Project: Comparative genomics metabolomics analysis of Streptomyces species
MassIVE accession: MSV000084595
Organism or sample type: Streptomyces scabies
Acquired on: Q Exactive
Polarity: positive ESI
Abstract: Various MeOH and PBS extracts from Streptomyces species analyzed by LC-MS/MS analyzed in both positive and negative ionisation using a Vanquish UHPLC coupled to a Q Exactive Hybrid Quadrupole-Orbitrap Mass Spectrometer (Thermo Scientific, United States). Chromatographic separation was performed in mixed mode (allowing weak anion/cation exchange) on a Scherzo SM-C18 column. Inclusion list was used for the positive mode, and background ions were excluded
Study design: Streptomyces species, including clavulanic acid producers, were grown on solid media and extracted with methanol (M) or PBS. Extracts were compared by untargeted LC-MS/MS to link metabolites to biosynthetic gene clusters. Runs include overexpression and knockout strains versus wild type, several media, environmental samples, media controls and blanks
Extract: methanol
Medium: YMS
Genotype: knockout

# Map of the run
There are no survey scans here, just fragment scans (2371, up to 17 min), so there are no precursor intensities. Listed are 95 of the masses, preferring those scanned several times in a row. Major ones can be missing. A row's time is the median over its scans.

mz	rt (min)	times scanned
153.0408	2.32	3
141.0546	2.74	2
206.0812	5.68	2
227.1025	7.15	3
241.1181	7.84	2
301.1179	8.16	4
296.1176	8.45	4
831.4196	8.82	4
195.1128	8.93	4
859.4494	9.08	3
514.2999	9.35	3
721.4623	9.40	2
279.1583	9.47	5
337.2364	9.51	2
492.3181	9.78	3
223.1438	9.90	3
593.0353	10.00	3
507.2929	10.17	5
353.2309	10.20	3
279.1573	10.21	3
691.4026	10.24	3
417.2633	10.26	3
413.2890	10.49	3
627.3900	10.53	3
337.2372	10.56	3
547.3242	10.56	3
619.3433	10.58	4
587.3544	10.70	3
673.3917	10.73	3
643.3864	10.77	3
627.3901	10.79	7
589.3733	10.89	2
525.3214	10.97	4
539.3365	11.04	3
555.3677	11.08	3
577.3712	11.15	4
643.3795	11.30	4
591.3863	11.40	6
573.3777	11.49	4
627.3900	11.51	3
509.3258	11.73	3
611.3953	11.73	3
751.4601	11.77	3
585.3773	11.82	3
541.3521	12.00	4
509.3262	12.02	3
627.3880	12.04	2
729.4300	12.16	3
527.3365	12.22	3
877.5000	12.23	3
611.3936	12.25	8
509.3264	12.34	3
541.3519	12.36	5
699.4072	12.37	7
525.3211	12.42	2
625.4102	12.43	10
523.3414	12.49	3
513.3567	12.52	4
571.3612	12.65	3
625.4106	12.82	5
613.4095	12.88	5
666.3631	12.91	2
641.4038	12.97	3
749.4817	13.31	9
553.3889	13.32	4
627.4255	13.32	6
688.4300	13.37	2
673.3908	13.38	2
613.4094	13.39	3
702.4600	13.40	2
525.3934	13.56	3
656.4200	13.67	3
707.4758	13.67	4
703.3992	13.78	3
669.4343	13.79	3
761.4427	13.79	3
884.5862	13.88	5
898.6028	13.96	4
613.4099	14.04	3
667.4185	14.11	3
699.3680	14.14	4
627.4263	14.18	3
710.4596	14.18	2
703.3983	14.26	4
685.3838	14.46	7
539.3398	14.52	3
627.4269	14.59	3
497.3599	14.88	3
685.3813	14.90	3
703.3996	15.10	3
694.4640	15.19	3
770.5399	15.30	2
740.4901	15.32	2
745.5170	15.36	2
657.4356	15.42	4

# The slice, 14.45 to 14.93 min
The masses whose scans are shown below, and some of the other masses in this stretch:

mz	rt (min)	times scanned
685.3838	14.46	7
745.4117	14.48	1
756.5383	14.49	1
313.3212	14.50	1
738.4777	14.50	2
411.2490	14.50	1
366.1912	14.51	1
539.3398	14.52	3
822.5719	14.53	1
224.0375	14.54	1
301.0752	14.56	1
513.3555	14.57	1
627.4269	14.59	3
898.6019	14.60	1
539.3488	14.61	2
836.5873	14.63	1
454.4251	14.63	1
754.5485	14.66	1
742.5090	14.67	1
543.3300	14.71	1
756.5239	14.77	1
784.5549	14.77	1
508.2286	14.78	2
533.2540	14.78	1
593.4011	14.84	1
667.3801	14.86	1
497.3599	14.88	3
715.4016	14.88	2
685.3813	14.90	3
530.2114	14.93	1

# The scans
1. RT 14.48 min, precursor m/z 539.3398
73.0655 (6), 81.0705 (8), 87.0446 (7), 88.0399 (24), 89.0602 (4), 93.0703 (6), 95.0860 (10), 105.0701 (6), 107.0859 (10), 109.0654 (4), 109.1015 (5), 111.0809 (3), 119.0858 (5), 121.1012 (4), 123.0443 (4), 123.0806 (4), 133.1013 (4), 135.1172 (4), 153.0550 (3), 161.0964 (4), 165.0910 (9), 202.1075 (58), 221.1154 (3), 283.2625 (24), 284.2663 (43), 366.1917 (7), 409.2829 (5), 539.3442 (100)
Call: Small ions: 153.0550 C8H9O3+, 135.1172 C10H15+, 133.1013 C10H13+, 123.0806 C8H11O+, 123.0443 C7H7O2+, 121.1012 C9H13+, 119.0858 C9H11+, 111.0809 C7H11O+, 109.1015 C8H13+, 109.0654 C7H9O+, 107.0859 C8H11+, 105.0701 C8H9+, 95.0860 C7H11+, 93.0703 C7H9+, 89.0602 C4H9O2+, 88.0399 C3H6NO2+, 87.0446 C4H7O2+.

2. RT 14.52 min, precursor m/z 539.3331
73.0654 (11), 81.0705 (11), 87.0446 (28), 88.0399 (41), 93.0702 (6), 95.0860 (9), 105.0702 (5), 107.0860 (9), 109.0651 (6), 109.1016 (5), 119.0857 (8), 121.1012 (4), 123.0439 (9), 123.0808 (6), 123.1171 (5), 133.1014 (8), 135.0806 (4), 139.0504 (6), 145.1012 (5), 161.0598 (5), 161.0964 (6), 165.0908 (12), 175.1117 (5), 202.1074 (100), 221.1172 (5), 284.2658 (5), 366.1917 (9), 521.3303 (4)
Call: Tentative composition C31H48NaO6+. A better scan would help confirm this.

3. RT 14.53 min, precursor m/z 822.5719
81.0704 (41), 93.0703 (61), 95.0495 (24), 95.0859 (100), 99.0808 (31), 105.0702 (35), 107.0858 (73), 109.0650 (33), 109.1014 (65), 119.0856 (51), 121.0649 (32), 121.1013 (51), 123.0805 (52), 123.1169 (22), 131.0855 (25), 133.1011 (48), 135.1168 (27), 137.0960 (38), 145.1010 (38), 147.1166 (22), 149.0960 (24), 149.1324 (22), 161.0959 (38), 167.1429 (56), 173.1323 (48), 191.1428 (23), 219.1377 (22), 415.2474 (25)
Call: Ion C46H80NO11+; neutral C46H76O11, RDBE 9; structure open.
Peak assignments:
- 81.0704 C6H9+
- 93.0703 C7H9+
- 95.0495 C6H7O+
- 95.0859 C7H11+
- 99.0808 C6H11O+
- 105.0702 C8H9+
- 107.0858 C8H11+
- 109.0650 C7H9O+
- 109.1014 C8H13+
- 119.0856 C9H11+
- 121.0649 C8H9O+
- 121.1013 C9H13+
- 123.0805 C8H11O+
- 123.1169 C9H15+
- 131.0855 C10H11+
- 133.1011 C10H13+
- 135.1168 C10H15+
- 137.0960 C9H13O+
- 145.1010 C11H13+
- 147.1166 C11H15+
- 149.0960 C10H13O+
- 149.1324 C11H17+
- 161.0959 C11H13O+
- 167.1429 C11H19O+
- 173.1323 C13H17+
- 191.1428 C13H19O+
- 219.1377 C14H19O2+
- 415.2474 C25H35O5+

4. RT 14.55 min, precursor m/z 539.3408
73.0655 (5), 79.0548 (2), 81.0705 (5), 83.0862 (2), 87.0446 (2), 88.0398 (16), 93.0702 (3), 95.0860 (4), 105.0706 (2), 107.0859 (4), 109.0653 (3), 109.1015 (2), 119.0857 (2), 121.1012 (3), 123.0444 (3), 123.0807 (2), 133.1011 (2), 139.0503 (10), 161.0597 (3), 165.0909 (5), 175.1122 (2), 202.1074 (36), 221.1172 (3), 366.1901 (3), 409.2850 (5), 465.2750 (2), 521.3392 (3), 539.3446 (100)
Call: Small ions: 139.0503 C6H7N2O2+, 133.1011 C10H13+, 123.0807 C8H11O+, 123.0444 C7H7O2+, 121.1012 C9H13+, 119.0857 C9H11+, 109.1015 C8H13+, 109.0653 C7H9O+, 107.0859 C8H11+, 95.0860 C7H11+, 93.0702 C7H9+, 88.0398 C3H6NO2+, 87.0446 C4H7O2+, 83.0862 C6H11+, 81.0705 C6H9+, 79.0548 C6H7+.

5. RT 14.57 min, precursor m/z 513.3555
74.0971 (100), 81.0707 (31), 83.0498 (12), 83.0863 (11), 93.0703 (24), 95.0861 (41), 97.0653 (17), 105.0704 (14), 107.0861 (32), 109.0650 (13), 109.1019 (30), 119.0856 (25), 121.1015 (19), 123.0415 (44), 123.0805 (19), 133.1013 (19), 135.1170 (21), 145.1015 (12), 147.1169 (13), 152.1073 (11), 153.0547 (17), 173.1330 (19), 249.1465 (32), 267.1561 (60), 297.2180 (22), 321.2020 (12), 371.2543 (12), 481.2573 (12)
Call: Tentative composition C30H50NaO5+. Estimated probability 0.69.
Peak assignments:
- 81.0707 C6H9+
- 83.0498 C5H7O+
- 83.0863 C6H11+
- 93.0703 C7H9+
- 95.0861 C7H11+
- 97.0653 C6H9O+
- 105.0704 C8H9+
- 107.0861 C8H11+
- 109.0650 C7H9O+
- 109.1019 C8H13+
- 119.0856 C9H11+
- 121.1015 C9H13+
- 123.0415 C5H8NaO2+
- 123.0805 C8H11O+
- 133.1013 C10H13+
- 135.1170 C10H15+
- 145.1015 C11H13+
- 147.1169 C11H15+
- 153.0547 C8H9O3+
- 173.1330 C13H17+
- 249.1465 C13H22NaO3+

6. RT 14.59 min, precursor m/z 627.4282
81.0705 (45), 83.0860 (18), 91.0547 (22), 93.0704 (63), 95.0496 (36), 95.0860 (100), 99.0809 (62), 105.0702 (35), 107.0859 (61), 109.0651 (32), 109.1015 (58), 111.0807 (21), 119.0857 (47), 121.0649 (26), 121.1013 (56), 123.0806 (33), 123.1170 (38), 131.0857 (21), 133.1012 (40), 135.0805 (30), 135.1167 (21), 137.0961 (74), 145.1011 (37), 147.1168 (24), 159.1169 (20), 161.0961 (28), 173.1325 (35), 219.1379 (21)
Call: Tentative formulas, best first: C35H63O7S+, score 0.68. Top candidate: [M+H]+ of C35H62O7S. Assuming C35H63O7S+: assigned ions: 219.1379 C14H19O2+, 173.1325 C13H17+, 161.0961 C11H13O+, 159.1169 C12H15+, 147.1168 C11H15+, 145.1011 C11H13+, 137.0961 C9H13O+, 135.1167 C10H15+, 135.0805 C9H11O+, 133.1012 C10H13+, 131.0857 C10H11+, 123.1170 C9H15+, 123.0806 C8H11O+, 121.1013 C9H13+, 121.0649 C8H9O+, 119.0857 C9H11+, 111.0807 C7H11O+, 109.1015 C8H13+, 109.0651 C7H9O+, 107.0859 C8H11+, 105.0702 C8H9+, 99.0809 C6H11O+, 95.0860 C7H11+, 95.0496 C6H7O+, 93.0704 C7H9+, 91.0547 C7H7+, 83.0860 C6H11+, 81.0705 C6H9+.

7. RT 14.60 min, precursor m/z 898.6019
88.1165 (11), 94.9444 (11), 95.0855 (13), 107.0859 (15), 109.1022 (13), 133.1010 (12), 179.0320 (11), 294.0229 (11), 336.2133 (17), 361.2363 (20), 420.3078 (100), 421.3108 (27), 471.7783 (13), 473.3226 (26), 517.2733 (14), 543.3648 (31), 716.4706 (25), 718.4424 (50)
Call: Small ions: 133.1010 C10H13+, 107.0859 C8H11+, 95.0855 C7H11+.

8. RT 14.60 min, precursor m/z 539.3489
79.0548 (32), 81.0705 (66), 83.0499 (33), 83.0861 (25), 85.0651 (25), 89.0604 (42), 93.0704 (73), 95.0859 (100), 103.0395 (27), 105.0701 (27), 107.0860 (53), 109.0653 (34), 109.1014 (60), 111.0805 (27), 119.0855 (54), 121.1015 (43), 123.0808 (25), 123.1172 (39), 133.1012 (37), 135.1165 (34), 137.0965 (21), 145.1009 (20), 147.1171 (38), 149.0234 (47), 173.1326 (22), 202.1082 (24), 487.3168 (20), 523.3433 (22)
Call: Likely formula C27H52N2O5S ([M+Na]+, ion C27H52N2NaO5S+). This ion alone may not settle the call. Estimated probability 0.84.
Peak assignments:
- 79.0548 C6H7+
- 81.0705 C6H9+
- 83.0499 C5H7O+
- 83.0861 C6H11+
- 85.0651 C5H9O+
- 93.0704 C7H9+
- 95.0859 C7H11+
- 103.0395 C4H7O3+
- 105.0701 C8H9+
- 107.0860 C8H11+
- 109.0653 C7H9O+
- 109.1014 C8H13+
- 111.0805 C7H11O+
- 119.0855 C9H11+
- 121.1015 C9H13+
- 123.0808 C8H11O+
- 123.1172 C9H15+
- 133.1012 C10H13+
- 135.1165 C10H15+
- 137.0965 C9H13O+
- 145.1009 C11H13+
- 147.1171 C11H15+
- 149.0234 C8H5O3+
- 173.1326 C13H17+
- 202.1082 C9H16NO4+

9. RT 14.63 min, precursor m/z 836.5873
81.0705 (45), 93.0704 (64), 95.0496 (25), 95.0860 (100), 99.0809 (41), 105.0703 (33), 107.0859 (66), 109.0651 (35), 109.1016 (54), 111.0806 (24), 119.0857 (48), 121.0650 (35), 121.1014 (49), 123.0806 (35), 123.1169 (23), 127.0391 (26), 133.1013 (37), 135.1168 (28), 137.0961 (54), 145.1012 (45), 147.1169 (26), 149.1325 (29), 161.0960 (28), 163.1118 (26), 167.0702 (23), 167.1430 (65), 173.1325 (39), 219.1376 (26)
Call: Tentative composition C47H82NO11+. Estimated probability 0.58.
Peak assignments:
- 81.0705 C6H9+
- 93.0704 C7H9+
- 95.0496 C6H7O+
- 95.0860 C7H11+
- 99.0809 C6H11O+
- 105.0703 C8H9+
- 107.0859 C8H11+
- 109.0651 C7H9O+
- 109.1016 C8H13+
- 111.0806 C7H11O+
- 119.0857 C9H11+
- 121.0650 C8H9O+
- 121.1014 C9H13+
- 123.0806 C8H11O+
- 123.1169 C9H15+
- 127.0391 C6H7O3+
- 133.1013 C10H13+
- 135.1168 C10H15+
- 137.0961 C9H13O+
- 145.1012 C11H13+
- 147.1169 C11H15+
- 149.1325 C11H17+
- 161.0960 C11H13O+
- 163.1118 C11H15O+
- 167.0702 C9H11O3+
- 167.1430 C11H19O+
- 173.1325 C13H17+
- 219.1376 C14H19O2+

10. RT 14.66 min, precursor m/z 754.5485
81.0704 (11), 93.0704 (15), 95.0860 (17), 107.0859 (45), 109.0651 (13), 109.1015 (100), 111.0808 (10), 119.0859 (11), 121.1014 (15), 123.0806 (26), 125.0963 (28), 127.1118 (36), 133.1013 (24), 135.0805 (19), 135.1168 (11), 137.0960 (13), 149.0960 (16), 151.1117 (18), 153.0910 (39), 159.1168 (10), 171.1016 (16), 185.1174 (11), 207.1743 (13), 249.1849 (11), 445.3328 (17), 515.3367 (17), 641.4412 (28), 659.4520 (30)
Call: Tentative composition C42H76NO10+. Estimated probability 0.59.
Peak assignments:
- 81.0704 C6H9+
- 93.0704 C7H9+
- 95.0860 C7H11+
- 107.0859 C8H11+
- 109.0651 C7H9O+
- 109.1015 C8H13+
- 111.0808 C7H11O+
- 119.0859 C9H11+
- 121.1014 C9H13+
- 123.0806 C8H11O+
- 125.0963 C8H13O+
- 127.1118 C8H15O+
- 133.1013 C10H13+
- 135.0805 C9H11O+
- 135.1168 C10H15+
- 137.0960 C9H13O+
- 149.0960 C10H13O+
- 151.1117 C10H15O+
- 153.0910 C9H13O2+
- 159.1168 C12H15+
- 171.1016 C9H15O3+
- 185.1174 C10H17O3+
- 207.1743 C14H23O+
- 249.1849 C16H25O2+
- 445.3328 C28H45O4+
- 641.4412 C39H61O7+
- 659.4520 C39H63O8+

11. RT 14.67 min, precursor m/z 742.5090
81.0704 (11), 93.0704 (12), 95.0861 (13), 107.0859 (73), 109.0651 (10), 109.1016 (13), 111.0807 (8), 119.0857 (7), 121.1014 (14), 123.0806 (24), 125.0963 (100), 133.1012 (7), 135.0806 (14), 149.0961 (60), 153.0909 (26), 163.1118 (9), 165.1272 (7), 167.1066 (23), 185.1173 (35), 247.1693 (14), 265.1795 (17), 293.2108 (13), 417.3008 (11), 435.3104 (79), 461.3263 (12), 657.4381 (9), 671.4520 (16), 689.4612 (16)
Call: Tentatively Nigericin, COC1CC(CC2CCC(C)C(C(C)C(=O)O)O2)OC2(OC(C)(C3CCC(C)(C4OC(C5OC(O)(CO)C(C)CC5C)CC4C)O3)CC2C)C1C (C40H68O11, [M+NH4]+). Estimated probability 0.50.
Peak assignments:
- 81.0704 C6H9+
- 93.0704 C7H9+
- 95.0861 C7H11+
- 107.0859 C8H11+
- 109.0651 C7H9O+
- 109.1016 C8H13+
- 111.0807 C7H11O+
- 119.0857 C9H11+
- 121.1014 C9H13+
- 123.0806 C8H11O+
- 125.0963 C8H13O+
- 133.1012 C10H13+
- 135.0806 C9H11O+
- 149.0961 C10H13O+
- 153.0909 C9H13O2+
- 163.1118 C11H15O+
- 165.1272 C11H17O+
- 167.1066 C10H15O2+
- 185.1173 C10H17O3+
- 247.1693 C16H23O2+
- 265.1795 C16H25O3+
- 293.2108 C18H29O3+
- 417.3008 C26H41O4+
- 435.3104 C26H43O5+
- 461.3263 C28H45O5+
- 657.4381 C39H61O8+
- 671.4520 C40H63O8+
Ranked candidates for C40H68O11 [M+NH4]+:
- 50% Nigericin, COC1CC(CC2CCC(C)C(C(C)C(=O)O)O2)OC2(OC(C)(C3CCC(C)(C4OC(C5OC(O)(CO)C(C)CC5C)CC4C)O3)CC2C)C1C
- 12% Abierixin, COC1CC(CC(O)CCC(C)C=C(C)C(=O)O)OC2(OC(C)(C3CCC(C)(C4OC(C5OC(O)(CO)C(C)CC5C)CC4C)O3)CC2C)C1C
- 4% CC1CC(C)C(O)(CO)OC1C1CC(C)C(C2(C)CCC(C3(C)CC(C)C4(OC(CC5CCC(C)C(C(C)C(=O)O)O5)CC(CO)C4C)O3)O2)O1
- 34% none of these

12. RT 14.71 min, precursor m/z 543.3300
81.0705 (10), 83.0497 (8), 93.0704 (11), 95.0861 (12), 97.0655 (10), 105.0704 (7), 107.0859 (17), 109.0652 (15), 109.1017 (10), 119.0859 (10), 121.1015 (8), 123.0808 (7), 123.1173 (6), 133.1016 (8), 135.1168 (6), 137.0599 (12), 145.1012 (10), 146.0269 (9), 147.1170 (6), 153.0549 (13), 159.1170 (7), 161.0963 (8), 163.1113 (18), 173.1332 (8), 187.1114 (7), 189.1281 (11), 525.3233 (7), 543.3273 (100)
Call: Small ions: 173.1332 C13H17+, 159.1170 C12H15+, 153.0549 C8H9O3+, 147.1170 C11H15+, 145.1012 C11H13+, 137.0599 C8H9O2+, 135.1168 C10H15+, 133.1016 C10H13+, 123.1173 C9H15+, 123.0808 C8H11O+, 121.1015 C9H13+, 119.0859 C9H11+, 109.1017 C8H13+, 109.0652 C7H9O+, 107.0859 C8H11+, 105.0704 C8H9+, 95.0861 C7H11+, 93.0704 C7H9+, 83.0497 C5H7O+, 81.0705 C6H9+.

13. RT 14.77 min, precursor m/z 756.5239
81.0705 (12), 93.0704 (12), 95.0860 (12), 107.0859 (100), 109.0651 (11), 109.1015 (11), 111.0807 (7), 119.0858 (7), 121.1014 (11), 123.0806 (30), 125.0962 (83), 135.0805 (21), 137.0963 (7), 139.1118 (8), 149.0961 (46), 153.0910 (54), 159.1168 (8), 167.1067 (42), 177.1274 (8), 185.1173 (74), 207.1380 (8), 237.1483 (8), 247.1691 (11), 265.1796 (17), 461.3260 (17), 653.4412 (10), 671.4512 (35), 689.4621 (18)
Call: Likely formula C41H70O11 ([M+NH4]+, ion C41H74NO11+). Estimated probability 1.00.
Peak assignments:
- 81.0705 C6H9+
- 93.0704 C7H9+
- 95.0860 C7H11+
- 107.0859 C8H11+
- 109.0651 C7H9O+
- 109.1015 C8H13+
- 111.0807 C7H11O+
- 119.0858 C9H11+
- 121.1014 C9H13+
- 123.0806 C8H11O+
- 125.0962 C8H13O+
- 135.0805 C9H11O+
- 137.0963 C9H13O+
- 139.1118 C9H15O+
- 149.0961 C10H13O+
- 153.0910 C9H13O2+
- 159.1168 C12H15+
- 167.1067 C10H15O2+
- 177.1274 C12H17O+
- 185.1173 C10H17O3+
- 207.1380 C13H19O2+
- 237.1483 C14H21O3+
- 247.1691 C16H23O2+
- 265.1796 C16H25O3+
- 461.3260 C28H45O5+
- 653.4412 C40H61O7+
- 671.4512 C40H63O8+
- 689.4621 C40H65O9+
Ranked candidates for C41H70O11 [M+NH4]+:
- 8% COC1CC(CC2CCC(C)C(C(C)C(=O)O)O2)OC2(OC(C)(C3CCC(C)(C4OC(C5OC(CO)(OC)C(C)CC5C)CC4C)O3)CC2C)C1C
- 4% COCC1(O)OC(C2CC(C)C(C3(C)CCC(C4(C)CC(C)C5(OC(CC6CCC(C)C(C(C)C(=O)O)O6)CC(OC)C5C)O4)O3)O2)C(C)CC1C
- 4% COC(=O)C(C)C1OC(CC2CC(OC)C(C)C3(O2)OC(C)(C2CCC(C)(C4OC(C5OC(O)(CO)C(C)CC5C)CC4C)O2)CC3C)CCC1C (in silico)
- 4% COC1CC(CC(O)CCC(C)C=C(C)C(=O)O)OC2(OC(C)(C3CCC(C)(C4OC(C5OC(OC)(OC)C(C)CC5C)CC4C)O3)CC2C)C1C
- 80% none of these

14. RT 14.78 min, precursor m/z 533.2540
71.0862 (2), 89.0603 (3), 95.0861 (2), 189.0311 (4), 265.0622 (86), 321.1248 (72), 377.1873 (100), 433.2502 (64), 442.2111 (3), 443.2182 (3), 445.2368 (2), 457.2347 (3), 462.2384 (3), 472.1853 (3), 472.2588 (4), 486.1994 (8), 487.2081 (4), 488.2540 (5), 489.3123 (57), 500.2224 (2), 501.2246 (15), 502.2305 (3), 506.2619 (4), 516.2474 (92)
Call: Likely formula C33H32N4O3 ([M+H]+, ion C33H33N4O3+). Estimated probability 0.75. Likely class: Tetrapyrroles and derivatives. A better scan would help confirm this.
Peak assignments:
- 265.0622 C15H9N2O3+
- 321.1248 C19H17N2O3+
- 377.1873 C23H25N2O3+

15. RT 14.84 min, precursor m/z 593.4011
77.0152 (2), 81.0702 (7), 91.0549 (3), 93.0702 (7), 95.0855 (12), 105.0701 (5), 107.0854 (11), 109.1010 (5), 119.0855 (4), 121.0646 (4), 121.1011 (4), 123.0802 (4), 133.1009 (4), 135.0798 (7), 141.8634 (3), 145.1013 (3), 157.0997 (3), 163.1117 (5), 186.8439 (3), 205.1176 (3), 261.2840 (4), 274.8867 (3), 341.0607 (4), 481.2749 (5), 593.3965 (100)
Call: Small ions: 163.1117 C11H15O+, 145.1013 C11H13+, 123.0802 C8H11O+, 121.1011 C9H13+, 121.0646 C8H9O+, 119.0855 C9H11+, 109.1010 C8H13+, 107.0854 C8H11+, 105.0701 C8H9+, 95.0855 C7H11+, 93.0702 C7H9+, 91.0549 C7H7+, 81.0702 C6H9+. Possible markers: 91.0549 (benzyl or tropylium).

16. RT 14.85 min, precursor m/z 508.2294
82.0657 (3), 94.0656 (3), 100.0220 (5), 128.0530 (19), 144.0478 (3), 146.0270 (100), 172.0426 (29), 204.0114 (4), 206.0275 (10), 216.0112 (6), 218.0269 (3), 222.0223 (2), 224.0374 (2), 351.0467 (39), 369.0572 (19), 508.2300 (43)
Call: Tentative formulas, best first: C25H38N3O4S2+, score 0.25.

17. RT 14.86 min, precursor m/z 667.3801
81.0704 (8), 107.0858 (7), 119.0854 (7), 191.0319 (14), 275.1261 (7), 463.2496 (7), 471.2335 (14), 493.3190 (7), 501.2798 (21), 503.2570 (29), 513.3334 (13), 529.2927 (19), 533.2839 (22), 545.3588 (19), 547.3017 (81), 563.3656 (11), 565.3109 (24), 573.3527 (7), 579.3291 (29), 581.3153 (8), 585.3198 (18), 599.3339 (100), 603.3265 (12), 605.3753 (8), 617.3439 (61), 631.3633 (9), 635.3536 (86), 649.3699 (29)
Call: Precursor loses H2O to 649.3699. Small ions: 119.0854 C9H11+, 107.0858 C8H11+, 81.0704 C6H9+.

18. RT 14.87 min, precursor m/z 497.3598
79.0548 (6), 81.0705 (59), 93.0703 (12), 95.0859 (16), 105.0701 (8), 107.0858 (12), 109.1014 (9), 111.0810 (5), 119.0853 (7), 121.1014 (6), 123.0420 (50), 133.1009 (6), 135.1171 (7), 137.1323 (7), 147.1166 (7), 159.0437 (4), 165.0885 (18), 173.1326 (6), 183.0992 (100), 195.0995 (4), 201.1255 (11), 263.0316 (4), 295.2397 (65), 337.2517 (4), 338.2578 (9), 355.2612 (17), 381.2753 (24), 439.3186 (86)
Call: Tentative composition C30H50NaO4+. This ion alone may not settle the call. Estimated probability 0.70.
Peak assignments:
- 79.0548 C6H7+
- 81.0705 C6H9+
- 93.0703 C7H9+
- 95.0859 C7H11+
- 105.0701 C8H9+
- 107.0858 C8H11+
- 109.1014 C8H13+
- 111.0810 C7H11O+
- 119.0853 C9H11+
- 121.1014 C9H13+
- 123.0420 C5H8NaO2+
- 133.1009 C10H13+
- 135.1171 C10H15+
- 137.1323 C10H17+
- 147.1166 C11H15+
- 159.0437 C10H7O2+
- 165.0885 C8H14NaO2+
- 173.1326 C13H17+
- 183.0992 C8H16NaO3+
- 195.0995 C9H16NaO3+
- 201.1255 C12H18NaO+
- 337.2517 C22H34NaO+
- 355.2612 C22H36NaO2+
- 439.3186 C27H44NaO3+ (loss of C3H6O)

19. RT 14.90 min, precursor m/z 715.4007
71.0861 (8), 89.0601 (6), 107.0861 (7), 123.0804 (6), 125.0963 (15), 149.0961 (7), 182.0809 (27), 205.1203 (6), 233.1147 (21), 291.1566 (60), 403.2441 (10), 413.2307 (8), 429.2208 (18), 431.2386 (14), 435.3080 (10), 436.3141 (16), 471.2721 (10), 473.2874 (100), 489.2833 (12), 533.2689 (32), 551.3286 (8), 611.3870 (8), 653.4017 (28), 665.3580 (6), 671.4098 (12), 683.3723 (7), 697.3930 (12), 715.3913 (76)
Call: Precursor loses H2O to 697.3930. Small ions: 149.0961 C10H13O+, 125.0963 C8H13O+, 123.0804 C8H11O+, 107.0861 C8H11+, 89.0601 C4H9O2+, 71.0861 C5H11+.

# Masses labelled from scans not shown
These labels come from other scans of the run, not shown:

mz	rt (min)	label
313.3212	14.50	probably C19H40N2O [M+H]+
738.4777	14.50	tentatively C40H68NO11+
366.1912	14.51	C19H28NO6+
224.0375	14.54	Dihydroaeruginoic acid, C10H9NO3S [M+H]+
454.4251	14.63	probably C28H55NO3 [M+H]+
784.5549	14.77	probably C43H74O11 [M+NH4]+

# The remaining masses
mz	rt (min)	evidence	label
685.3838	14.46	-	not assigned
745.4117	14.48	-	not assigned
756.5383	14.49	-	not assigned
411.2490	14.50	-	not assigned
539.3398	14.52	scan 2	tentatively C31H48NaO6+
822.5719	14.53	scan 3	C46H80NO11+
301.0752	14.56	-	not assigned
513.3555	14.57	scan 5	tentatively C30H50NaO5+
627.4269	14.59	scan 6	not assigned
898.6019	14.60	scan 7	not assigned
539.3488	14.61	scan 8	probably C27H52N2O5S [M+Na]+
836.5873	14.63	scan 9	tentatively C47H82NO11+
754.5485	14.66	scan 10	tentatively C42H76NO10+
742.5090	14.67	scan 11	tentatively Nigericin, C40H68O11 [M+NH4]+
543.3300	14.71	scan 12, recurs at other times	not assigned (perhaps background, or a peak's tail)
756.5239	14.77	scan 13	probably C41H70O11 [M+NH4]+
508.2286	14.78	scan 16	not assigned
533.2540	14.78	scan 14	probably C33H32N4O3 [M+H]+
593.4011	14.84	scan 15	not assigned
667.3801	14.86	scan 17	not assigned
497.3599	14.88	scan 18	tentatively C30H50NaO4+
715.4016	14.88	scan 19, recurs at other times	not assigned (perhaps background, or a peak's tail)
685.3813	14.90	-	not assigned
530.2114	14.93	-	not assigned